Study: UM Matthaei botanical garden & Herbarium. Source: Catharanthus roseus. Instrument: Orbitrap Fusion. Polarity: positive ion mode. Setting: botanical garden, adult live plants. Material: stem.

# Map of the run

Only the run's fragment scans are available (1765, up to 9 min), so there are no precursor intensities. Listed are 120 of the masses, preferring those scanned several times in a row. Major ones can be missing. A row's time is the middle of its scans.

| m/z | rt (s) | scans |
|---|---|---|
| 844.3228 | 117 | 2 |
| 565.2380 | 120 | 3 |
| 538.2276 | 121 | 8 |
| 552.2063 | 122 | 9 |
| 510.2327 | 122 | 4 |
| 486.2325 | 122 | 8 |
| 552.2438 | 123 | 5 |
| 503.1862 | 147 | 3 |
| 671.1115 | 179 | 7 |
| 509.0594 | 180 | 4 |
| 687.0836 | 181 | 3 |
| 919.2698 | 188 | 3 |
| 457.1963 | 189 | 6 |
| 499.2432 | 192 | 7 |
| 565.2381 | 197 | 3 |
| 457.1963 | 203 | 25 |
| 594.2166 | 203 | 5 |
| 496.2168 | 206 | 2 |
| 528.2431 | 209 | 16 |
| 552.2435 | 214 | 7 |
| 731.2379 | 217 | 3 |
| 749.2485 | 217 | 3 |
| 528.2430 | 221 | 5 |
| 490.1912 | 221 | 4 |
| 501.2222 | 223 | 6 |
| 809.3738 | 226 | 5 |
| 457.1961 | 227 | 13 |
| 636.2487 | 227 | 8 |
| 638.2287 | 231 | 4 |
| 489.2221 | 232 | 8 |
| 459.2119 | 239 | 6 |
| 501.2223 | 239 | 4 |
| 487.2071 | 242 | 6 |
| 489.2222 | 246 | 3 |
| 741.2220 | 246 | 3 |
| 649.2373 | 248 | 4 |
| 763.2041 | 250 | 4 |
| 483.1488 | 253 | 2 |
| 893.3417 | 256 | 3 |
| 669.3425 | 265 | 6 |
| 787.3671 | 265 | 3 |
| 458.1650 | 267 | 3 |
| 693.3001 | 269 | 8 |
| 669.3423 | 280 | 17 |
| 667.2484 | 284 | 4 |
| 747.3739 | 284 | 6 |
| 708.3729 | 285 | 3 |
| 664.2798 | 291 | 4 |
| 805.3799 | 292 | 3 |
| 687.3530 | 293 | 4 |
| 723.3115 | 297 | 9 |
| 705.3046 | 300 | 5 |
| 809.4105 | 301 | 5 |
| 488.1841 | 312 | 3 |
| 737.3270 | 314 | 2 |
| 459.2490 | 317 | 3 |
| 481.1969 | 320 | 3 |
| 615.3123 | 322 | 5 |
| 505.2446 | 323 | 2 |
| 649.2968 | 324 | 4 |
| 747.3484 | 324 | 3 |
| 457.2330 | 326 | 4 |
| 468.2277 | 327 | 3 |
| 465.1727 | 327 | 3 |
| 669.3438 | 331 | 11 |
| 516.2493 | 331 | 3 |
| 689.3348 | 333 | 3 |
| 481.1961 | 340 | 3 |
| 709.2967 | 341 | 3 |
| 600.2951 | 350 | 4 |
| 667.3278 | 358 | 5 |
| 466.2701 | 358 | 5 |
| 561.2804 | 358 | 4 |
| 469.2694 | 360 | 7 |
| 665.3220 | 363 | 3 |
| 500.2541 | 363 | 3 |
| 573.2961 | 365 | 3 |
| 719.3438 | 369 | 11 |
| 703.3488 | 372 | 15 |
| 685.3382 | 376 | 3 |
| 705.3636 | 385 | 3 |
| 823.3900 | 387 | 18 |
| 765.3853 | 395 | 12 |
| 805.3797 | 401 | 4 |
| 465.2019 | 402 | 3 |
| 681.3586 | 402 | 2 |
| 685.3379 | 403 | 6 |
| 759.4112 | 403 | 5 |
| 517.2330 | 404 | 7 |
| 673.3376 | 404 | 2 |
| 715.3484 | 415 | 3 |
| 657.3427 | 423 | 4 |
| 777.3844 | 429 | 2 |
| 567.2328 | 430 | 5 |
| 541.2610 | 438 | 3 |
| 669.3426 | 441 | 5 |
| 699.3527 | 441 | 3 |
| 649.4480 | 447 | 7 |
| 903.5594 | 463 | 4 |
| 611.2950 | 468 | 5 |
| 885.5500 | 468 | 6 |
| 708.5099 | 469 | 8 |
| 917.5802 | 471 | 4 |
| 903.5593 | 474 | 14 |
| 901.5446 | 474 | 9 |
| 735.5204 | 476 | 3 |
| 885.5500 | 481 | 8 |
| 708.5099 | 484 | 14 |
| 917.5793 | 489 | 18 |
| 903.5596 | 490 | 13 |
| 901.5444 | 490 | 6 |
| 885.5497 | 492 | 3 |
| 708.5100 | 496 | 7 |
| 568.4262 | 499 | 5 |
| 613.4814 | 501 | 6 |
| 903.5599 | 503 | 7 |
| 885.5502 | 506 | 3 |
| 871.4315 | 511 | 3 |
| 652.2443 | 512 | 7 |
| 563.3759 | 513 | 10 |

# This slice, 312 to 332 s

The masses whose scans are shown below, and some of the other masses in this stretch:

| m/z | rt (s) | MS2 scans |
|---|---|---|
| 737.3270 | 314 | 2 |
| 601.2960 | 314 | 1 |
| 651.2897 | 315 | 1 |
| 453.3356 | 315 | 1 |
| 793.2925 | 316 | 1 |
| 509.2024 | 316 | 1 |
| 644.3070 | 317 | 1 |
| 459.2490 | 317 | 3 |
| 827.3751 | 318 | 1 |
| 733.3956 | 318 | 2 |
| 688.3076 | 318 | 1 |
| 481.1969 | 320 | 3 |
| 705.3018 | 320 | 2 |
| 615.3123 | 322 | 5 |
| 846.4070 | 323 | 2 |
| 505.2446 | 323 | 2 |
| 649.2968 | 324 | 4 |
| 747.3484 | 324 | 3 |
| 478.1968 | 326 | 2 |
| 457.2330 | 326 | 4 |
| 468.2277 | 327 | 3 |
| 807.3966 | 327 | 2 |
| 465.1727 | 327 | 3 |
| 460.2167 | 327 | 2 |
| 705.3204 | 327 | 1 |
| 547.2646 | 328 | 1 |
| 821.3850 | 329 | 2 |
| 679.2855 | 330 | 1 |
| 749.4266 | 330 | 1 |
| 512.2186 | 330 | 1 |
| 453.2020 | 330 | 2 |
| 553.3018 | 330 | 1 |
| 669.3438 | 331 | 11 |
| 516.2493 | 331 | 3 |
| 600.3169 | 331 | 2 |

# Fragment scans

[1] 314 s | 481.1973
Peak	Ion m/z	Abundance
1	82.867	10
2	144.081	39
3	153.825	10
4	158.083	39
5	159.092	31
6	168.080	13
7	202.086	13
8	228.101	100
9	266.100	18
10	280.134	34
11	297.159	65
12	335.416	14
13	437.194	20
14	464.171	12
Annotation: Ion C26H29N2O7+, likely [M+H]+ of C26H28N2O7; structure open. A better scan would help confirm this.
Peaks:
  144.081 = C10H10N+
  158.083 = C10H10N2+•
  159.092 = C10H11N2+
  202.086 = C12H12NO2+
  228.101 = C14H14NO2+
  280.134 = C18H18NO2+
  297.159 = C18H21N2O2+ (loss of C8H8O5)
  464.171 = C26H26NO7+ (loss of NH3)

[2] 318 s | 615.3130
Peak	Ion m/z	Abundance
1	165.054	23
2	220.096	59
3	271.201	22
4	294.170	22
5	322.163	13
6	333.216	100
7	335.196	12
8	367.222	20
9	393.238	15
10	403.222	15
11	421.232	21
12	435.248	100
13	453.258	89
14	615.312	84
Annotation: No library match. Ranked ion formulas (unconfirmed): C29H47N2O12+ 0.39. Neutral losses: C6H10O5 to 453.258, C6H12O6 to 435.248.

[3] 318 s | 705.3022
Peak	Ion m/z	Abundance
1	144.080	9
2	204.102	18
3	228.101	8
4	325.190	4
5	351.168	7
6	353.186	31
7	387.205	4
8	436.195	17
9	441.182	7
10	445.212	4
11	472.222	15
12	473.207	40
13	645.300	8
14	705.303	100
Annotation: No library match. Ranked ion formulas (unconfirmed): C39H49N2O6S2+ 0.35. Small ions: 144.080 C10H10N+.

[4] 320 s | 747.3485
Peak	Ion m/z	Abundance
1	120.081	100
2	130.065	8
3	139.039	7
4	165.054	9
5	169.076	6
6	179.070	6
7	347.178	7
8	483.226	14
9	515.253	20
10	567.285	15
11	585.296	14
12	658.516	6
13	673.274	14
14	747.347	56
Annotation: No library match. No confident formula. Neutral losses: C6H10O5 to 585.296, C6H12O6 to 567.285. Small ions: 139.039 C7H7O3+, 130.065 C9H8N+, 120.081 C8H10N+.

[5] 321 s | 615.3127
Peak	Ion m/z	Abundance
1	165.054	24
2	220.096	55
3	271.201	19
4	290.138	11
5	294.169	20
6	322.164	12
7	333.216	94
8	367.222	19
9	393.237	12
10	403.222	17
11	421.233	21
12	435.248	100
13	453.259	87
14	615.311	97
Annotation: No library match. Ranked ion formulas (unconfirmed): C29H47N2O12+ 0.41. Neutral losses: C6H10O5 to 453.259, C6H12O6 to 435.248.

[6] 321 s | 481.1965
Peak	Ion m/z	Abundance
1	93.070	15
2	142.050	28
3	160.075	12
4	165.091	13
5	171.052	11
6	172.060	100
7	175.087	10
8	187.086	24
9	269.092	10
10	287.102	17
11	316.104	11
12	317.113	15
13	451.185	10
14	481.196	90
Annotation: Ion C26H29N2O7+, likely [M+H]+ of C26H28N2O7; structure open.
Peaks:
  93.070 = C7H9+
  142.050 = C6H8NO3+
  160.075 = C10H10NO+
  165.091 = C10H13O2+
  171.052 = C7H9NO4+•
  172.060 = C7H10NO4+
  175.087 = C10H11N2O+
  187.086 = C11H11N2O+
  269.092 = C15H13N2O3+
  287.102 = C15H15N2O4+ (loss of C11H14O3)
  316.104 = C16H16N2O5+•
  317.113 = C16H17N2O5+ (loss of C10H12O2)
  451.185 = C25H27N2O6+ (loss of CH2O)
  481.196 = precursor

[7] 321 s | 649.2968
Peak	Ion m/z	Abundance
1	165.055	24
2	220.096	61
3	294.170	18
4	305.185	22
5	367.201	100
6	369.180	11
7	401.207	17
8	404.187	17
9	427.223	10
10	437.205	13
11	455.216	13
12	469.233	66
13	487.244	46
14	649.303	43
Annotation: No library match. Ranked ion formulas (unconfirmed): C32H45N2O12+ 0.46. Neutral losses: C6H10O5 to 487.244, C6H12O6 to 469.233.

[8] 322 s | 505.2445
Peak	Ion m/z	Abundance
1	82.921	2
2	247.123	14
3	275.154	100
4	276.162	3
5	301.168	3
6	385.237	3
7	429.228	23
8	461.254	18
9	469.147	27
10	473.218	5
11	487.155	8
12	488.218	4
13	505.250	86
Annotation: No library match. Ranked ion formulas (unconfirmed): C28H33N4O5+ 0.25. Neutral losses: CO2 to 461.254.

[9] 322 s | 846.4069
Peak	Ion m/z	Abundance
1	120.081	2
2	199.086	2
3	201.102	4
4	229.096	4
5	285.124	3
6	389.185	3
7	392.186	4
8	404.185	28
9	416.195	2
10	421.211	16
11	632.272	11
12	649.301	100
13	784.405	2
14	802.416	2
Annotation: Tentative composition C40H64NO18+. A better scan would help confirm this.

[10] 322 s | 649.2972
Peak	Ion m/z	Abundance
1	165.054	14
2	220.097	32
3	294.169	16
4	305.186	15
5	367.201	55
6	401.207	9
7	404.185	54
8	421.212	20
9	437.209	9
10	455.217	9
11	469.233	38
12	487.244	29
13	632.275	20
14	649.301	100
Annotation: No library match. Ranked ion formulas (unconfirmed): C32H45N2O12+ 0.31. Neutral losses: C6H10O5 to 487.244, C6H12O6 to 469.233.

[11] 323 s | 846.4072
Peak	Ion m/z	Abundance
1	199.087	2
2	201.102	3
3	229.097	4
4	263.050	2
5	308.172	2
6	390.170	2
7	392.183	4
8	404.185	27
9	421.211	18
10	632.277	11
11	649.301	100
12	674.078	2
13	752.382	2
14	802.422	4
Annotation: Tentative composition C40H64NO18+. A better scan would help confirm this.

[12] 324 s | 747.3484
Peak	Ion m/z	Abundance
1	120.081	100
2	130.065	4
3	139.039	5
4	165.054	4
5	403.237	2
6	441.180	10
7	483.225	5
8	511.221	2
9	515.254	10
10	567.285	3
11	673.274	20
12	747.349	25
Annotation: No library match. Ranked ion formulas (unconfirmed): C41H51N2O11+ 0.09. Small ions: 120.081 C8H10N+.

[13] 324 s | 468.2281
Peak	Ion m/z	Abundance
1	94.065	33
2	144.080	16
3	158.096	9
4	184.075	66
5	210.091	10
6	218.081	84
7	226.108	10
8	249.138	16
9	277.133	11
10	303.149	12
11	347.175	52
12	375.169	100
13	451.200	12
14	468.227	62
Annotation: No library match. No confident formula. Small ions: 158.096 C11H12N+, 144.080 C10H10N+, 94.065 C6H8N+.

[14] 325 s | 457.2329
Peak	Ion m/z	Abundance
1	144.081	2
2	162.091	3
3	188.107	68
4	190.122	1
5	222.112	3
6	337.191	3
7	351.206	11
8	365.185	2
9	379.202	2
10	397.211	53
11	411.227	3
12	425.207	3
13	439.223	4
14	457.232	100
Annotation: Putatively Vindoline (C25H32N2O6, [M+H]+): CCC12C=CCN3CCC4(c5ccc(OC)cc5N(C)C4C(O)(C(=O)OC)C1OC(C)=O)C32.
Peaks:
  162.091 = C10H12NO+
  188.107 = C12H14NO+
  222.112 = C12H16NO3+
  337.191 = C21H25N2O2+ (loss of C4H8O4)
  365.185 = C22H25N2O3+ (loss of C3H8O3)
  379.202 = C23H27N2O3+ (loss of C2H6O3)
  397.211 = C23H29N2O4+ (loss of C2H4O2)
  439.223 = C25H31N2O5+ (loss of H2O)
  457.232 = precursor

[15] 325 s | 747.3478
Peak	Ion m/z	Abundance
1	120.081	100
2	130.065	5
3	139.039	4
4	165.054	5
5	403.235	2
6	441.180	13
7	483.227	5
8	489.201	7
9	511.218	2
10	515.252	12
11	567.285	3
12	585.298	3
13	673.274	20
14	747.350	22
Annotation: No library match. No confident formula. Small ions: 130.065 C9H8N+, 120.081 C8H10N+.

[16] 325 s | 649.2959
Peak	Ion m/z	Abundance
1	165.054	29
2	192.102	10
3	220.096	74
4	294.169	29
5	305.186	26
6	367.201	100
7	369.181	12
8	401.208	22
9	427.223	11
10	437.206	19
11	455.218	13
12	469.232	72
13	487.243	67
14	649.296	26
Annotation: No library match. Ranked ion formulas (unconfirmed): C32H45N2O12+ 0.09. Neutral losses: C6H10O5 to 487.243, C6H12O6 to 469.232.

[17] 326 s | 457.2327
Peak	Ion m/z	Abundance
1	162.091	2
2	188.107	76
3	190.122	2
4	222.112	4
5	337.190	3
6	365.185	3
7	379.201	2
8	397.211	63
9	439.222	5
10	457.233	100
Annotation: Neutral formula C25H32N2O6 ([M+H]+); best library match Vindoline, SMILES CCC12C=CCN3CCC4(c5ccc(OC)cc5N(C)C4C(O)(C(=O)OC)C1OC(C)=O)C32.
Peaks:
  162.091 = C10H12NO+
  188.107 = C12H14NO+
  222.112 = C12H16NO3+
  337.190 = C21H25N2O2+ (loss of C4H8O4)
  365.185 = C22H25N2O3+ (loss of C3H8O3)
  379.201 = C23H27N2O3+ (loss of C2H6O3)
  397.211 = C23H29N2O4+ (loss of C2H4O2)
  439.222 = C25H31N2O5+ (loss of H2O)
  457.233 = precursor

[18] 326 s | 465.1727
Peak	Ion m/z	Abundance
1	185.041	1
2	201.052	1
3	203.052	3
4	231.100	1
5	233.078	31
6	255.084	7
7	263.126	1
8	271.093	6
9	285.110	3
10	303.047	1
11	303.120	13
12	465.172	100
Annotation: Ion C21H30NaO10+, likely [M+Na]+ of C21H30O10; structure open. Likely class: Prenol lipids.
Peaks:
  203.052 = C6H12NaO6+
  233.078 = C11H14NaO4+
  255.084 = C10H16NaO6+
  271.093 = C14H16NaO4+ (loss of C7H14O6)
  285.110 = C15H18NaO4+ (loss of C6H12O6)
  303.120 = C15H20NaO5+ (loss of C6H10O5)
  465.172 = precursor

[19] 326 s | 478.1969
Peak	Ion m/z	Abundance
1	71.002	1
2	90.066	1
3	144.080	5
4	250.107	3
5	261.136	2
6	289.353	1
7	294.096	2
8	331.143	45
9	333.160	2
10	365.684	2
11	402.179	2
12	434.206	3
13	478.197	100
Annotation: Tentative composition C26H28N3O6+.
Peaks:
  144.080 = C10H10N+
  250.107 = C13H16NO4+
  331.143 = C21H19N2O2+ (loss of C5H9NO4)
  333.160 = C21H21N2O2+ (loss of C5H7NO4)
  434.206 = C25H28N3O4+ (loss of CO2)
  478.197 = precursor

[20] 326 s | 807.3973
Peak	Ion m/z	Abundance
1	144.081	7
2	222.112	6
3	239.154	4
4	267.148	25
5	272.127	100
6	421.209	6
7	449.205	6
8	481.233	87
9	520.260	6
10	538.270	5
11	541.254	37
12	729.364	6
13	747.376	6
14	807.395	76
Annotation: Tentative composition C46H55N4O9+.
Peaks:
  144.081 = C10H10N+
  222.112 = C12H16NO3+
  239.154 = C16H19N2+
  267.148 = C17H19N2O+
  272.127 = C16H18NO3+
  421.209 = C20H29N4O6+
  481.233 = C27H33N2O6+
  520.260 = C33H34N3O3+
  538.270 = C33H36N3O4+
  541.254 = C29H37N2O8+
  729.364 = C44H49N4O6+ (loss of C2H6O3)
  747.376 = C44H51N4O7+ (loss of C2H4O2)
  807.395 = precursor

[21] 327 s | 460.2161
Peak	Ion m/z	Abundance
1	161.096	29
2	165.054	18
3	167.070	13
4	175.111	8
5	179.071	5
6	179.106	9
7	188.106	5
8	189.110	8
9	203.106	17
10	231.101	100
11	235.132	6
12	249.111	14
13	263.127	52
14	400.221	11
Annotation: Elutes with scan 18, and together they fit one molecule, C21H30O10, as [M+Na]+ there and [M+NH4]+ here. The ion is then C21H34NO10+.
Peaks:
  161.096 = C11H13O+
  165.054 = C9H9O3+
  167.070 = C9H11O3+
  175.111 = C12H15O+
  179.071 = C10H11O3+
  179.106 = C11H15O2+
  203.106 = C13H15O2+
  231.101 = C14H15O3+
  235.132 = C14H19O3+
  249.111 = C14H17O4+
  263.127 = C15H19O4+ (loss of C6H15NO6)

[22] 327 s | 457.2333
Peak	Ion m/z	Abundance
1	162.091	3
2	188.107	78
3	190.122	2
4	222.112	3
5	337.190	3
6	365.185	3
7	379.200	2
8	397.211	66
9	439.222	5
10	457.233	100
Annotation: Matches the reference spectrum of Vindoline. Formula C25H32N2O6, ion [M+H]+, structure CCC12C=CCN3CCC4(c5ccc(OC)cc5N(C)C4C(O)(C(=O)OC)C1OC(C)=O)C32.
Peaks:
  162.091 = C10H12NO+
  188.107 = C12H14NO+
  222.112 = C12H16NO3+
  337.190 = C21H25N2O2+ (loss of C4H8O4)
  365.185 = C22H25N2O3+ (loss of C3H8O3)
  397.211 = C23H29N2O4+ (loss of C2H4O2)
  439.222 = C25H31N2O5+ (loss of H2O)
  457.233 = precursor

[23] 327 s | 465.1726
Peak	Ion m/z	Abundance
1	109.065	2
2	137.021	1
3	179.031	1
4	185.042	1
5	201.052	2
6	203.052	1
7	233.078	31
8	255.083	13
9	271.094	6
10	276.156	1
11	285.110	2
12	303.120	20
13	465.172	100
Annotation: Ion C21H30NaO10+, likely [M+Na]+ of C21H30O10; structure open. Likely class: Prenol lipids.
Peaks:
  109.065 = C7H9O+
  201.052 = C10H10NaO3+
  233.078 = C11H14NaO4+
  255.083 = C10H16NaO6+
  271.094 = C14H16NaO4+ (loss of C7H14O6)
  285.110 = C15H18NaO4+ (loss of C6H12O6)
  303.120 = C15H20NaO5+ (loss of C6H10O5)
  465.172 = precursor

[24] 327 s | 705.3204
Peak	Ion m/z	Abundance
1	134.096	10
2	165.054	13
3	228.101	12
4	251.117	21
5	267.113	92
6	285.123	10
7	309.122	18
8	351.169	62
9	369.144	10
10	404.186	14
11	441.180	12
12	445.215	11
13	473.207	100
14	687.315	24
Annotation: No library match. No confident formula. Small ions: 134.096 C9H12N+.

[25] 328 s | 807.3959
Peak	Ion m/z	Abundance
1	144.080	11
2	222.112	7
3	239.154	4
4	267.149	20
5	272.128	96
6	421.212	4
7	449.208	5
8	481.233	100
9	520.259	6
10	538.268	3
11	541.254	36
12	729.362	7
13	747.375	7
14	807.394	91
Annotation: Tentative composition C46H55N4O9+.
Peaks:
  144.080 = C10H10N+
  222.112 = C12H16NO3+
  267.149 = C17H19N2O+
  272.128 = C16H18NO3+
  421.212 = C25H29N2O4+
  449.208 = C26H29N2O5+
  481.233 = C27H33N2O6+
  520.259 = C33H34N3O3+
  541.254 = C29H37N2O8+
  747.375 = C44H51N4O7+ (loss of C2H4O2)
  807.394 = precursor

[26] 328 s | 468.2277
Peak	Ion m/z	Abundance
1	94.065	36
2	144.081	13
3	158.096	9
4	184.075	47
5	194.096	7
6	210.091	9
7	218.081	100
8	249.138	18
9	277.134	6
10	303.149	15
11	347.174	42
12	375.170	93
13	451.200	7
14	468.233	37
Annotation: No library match. Ranked ion formulas (unconfirmed): C29H30N3O3+ 0.64. If right, neutral C29H29N3O3, [M+H]+. Assuming C29H30N3O3+: fragment formulas: 375.170 C23H23N2O3+, 347.174 C22H23N2O2+, 303.149 C20H19N2O+, 277.134 C18H17N2O+, 249.138 C17H17N2+, 218.081 C12H12NO3+, 210.091 C14H12NO+, 194.096 C14H12N+, 184.075 C12H10NO+, 158.096 C11H12N+, 144.081 C10H10N+, 94.065 C6H8N+.

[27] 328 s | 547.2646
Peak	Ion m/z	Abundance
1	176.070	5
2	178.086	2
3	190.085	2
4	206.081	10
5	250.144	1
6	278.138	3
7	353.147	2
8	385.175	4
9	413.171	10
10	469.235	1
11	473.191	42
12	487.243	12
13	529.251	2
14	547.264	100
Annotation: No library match. Ranked ion formulas (unconfirmed): C28H39N2O9+ 0.75. If right, neutral C28H38N2O9, [M+H]+. Assuming C28H39N2O9+: fragment formulas: 487.243 C26H35N2O7+, 473.191 C24H29N2O8+, 413.171 C22H25N2O6+, 385.175 C21H25N2O5+, 278.138 C15H20NO4+, 206.081 C11H12NO3+, 176.070 C10H10NO2+. Neutral losses: C2H4O2 to 487.243.

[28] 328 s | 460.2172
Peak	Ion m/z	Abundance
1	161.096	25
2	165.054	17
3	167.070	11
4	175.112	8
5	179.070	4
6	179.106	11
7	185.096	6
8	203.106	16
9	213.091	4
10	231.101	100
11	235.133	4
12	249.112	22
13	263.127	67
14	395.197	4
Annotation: Appears at about the same time as scan 18, and together they fit one molecule, C21H30O10, as [M+Na]+ there and [M+NH4]+ here. That would make the ion C21H34NO10+.
Peaks:
  161.096 = C11H13O+
  165.054 = C9H9O3+
  167.070 = C9H11O3+
  175.112 = C12H15O+
  179.106 = C11H15O2+
  185.096 = C13H13O+
  203.106 = C13H15O2+
  231.101 = C14H15O3+
  235.133 = C14H19O3+
  249.112 = C14H17O4+
  263.127 = C15H19O4+ (loss of C6H15NO6)

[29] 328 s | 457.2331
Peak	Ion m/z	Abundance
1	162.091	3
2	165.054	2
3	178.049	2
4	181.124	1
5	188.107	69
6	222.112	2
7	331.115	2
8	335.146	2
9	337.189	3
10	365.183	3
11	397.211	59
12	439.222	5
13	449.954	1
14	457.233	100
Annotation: [M+H]+ of C25H32N2O6, probably Vindoline, CCC12C=CCN3CCC4(c5ccc(OC)cc5N(C)C4C(O)(C(=O)OC)C1OC(C)=O)C32.
Possible structures for C25H32N2O6 [M+H]+ (probability):
  Vindoline, CCC12C=CCN3CCC4(c5ccc(OC)cc5N(C)C4C(O)(C(=O)OC)C1OC(C)=O)C32, p=0.80
  CCC12C=CCN3CCC4(c5cc(C)c(OC)cc5NC4C(O)(C(=O)OC)C1OC(C)=O)C32, p=0.07
  other, p=0.13
Peaks:
  188.107 = C12H14NO+
  397.211 = C23H29N2O4+ (loss of C2H4O2)
  439.222 = C25H31N2O5+ (loss of H2O)
  457.233 = precursor

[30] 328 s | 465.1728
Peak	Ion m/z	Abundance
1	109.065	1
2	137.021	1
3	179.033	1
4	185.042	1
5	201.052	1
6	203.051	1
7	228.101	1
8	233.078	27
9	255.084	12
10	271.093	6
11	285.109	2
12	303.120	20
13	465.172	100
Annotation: Ion C21H30NaO10+, likely [M+Na]+ of C21H30O10; structure open.
Peaks:
  201.052 = C10H10NaO3+
  233.078 = C11H14NaO4+
  255.084 = C10H16NaO6+
  271.093 = C14H16NaO4+ (loss of C7H14O6)
  285.109 = C15H18NaO4+ (loss of C6H12O6)
  303.120 = C15H20NaO5+ (loss of C6H10O5)
  465.172 = precursor

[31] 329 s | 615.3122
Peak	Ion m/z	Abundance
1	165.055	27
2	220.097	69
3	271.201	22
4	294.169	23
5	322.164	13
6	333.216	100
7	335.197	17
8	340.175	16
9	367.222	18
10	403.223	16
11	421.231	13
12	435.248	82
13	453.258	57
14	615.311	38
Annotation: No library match. Ranked ion formulas (unconfirmed): C29H47N2O12+ 0.12. Neutral losses: C6H10O5 to 453.258, C6H12O6 to 435.248.

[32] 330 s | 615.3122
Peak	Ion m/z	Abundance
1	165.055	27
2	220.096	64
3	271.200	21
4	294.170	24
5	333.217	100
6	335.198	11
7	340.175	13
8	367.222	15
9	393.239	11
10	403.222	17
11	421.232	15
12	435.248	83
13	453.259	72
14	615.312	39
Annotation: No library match. Ranked ion formulas (unconfirmed): C29H47N2O12+ 0.14. Neutral losses: C6H10O5 to 453.259, C6H12O6 to 435.248.

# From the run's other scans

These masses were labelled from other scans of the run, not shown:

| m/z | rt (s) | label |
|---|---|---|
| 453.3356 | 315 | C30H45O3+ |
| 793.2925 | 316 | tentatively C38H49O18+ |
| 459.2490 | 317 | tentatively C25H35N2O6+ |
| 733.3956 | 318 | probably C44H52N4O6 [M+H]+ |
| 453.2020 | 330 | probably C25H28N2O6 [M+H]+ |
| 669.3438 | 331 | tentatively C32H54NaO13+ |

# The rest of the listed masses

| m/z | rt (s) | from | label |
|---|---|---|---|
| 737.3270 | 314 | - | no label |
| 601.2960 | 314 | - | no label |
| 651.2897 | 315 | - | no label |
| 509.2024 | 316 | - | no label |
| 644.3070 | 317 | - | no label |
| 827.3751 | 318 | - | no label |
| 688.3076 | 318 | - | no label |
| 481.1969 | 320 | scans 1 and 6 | probably C26H28N2O7 [M+H]+ |
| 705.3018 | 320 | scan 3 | no label |
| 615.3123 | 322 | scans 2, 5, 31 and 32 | no label |
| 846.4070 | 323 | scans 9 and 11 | tentatively C40H64NO18+ |
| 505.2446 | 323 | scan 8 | no label |
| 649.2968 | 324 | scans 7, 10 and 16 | no label |
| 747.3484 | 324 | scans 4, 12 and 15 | no label |
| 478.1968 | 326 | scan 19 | tentatively C26H28N3O6+ |
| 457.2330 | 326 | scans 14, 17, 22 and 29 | putatively Vindoline, C25H32N2O6 [M+H]+ |
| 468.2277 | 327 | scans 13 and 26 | no label |
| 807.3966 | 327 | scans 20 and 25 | tentatively C46H55N4O9+ |
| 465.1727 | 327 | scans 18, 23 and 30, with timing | probably [M+Na]+ of the molecule that gives 460.2167 (C21H30O10) |
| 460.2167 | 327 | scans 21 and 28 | probably C21H30O10 [M+NH4]+ |
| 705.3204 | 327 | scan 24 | no label |
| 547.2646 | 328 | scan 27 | no label |
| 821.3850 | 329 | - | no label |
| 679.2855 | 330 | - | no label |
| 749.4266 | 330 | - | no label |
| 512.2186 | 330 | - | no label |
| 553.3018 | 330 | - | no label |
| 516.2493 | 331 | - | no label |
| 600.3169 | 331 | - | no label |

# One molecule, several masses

- At 327 s, 2 masses probably come from one molecule, C21H30O10: 460.2167 [M+NH4]+ and 465.1727 [M+Na]+.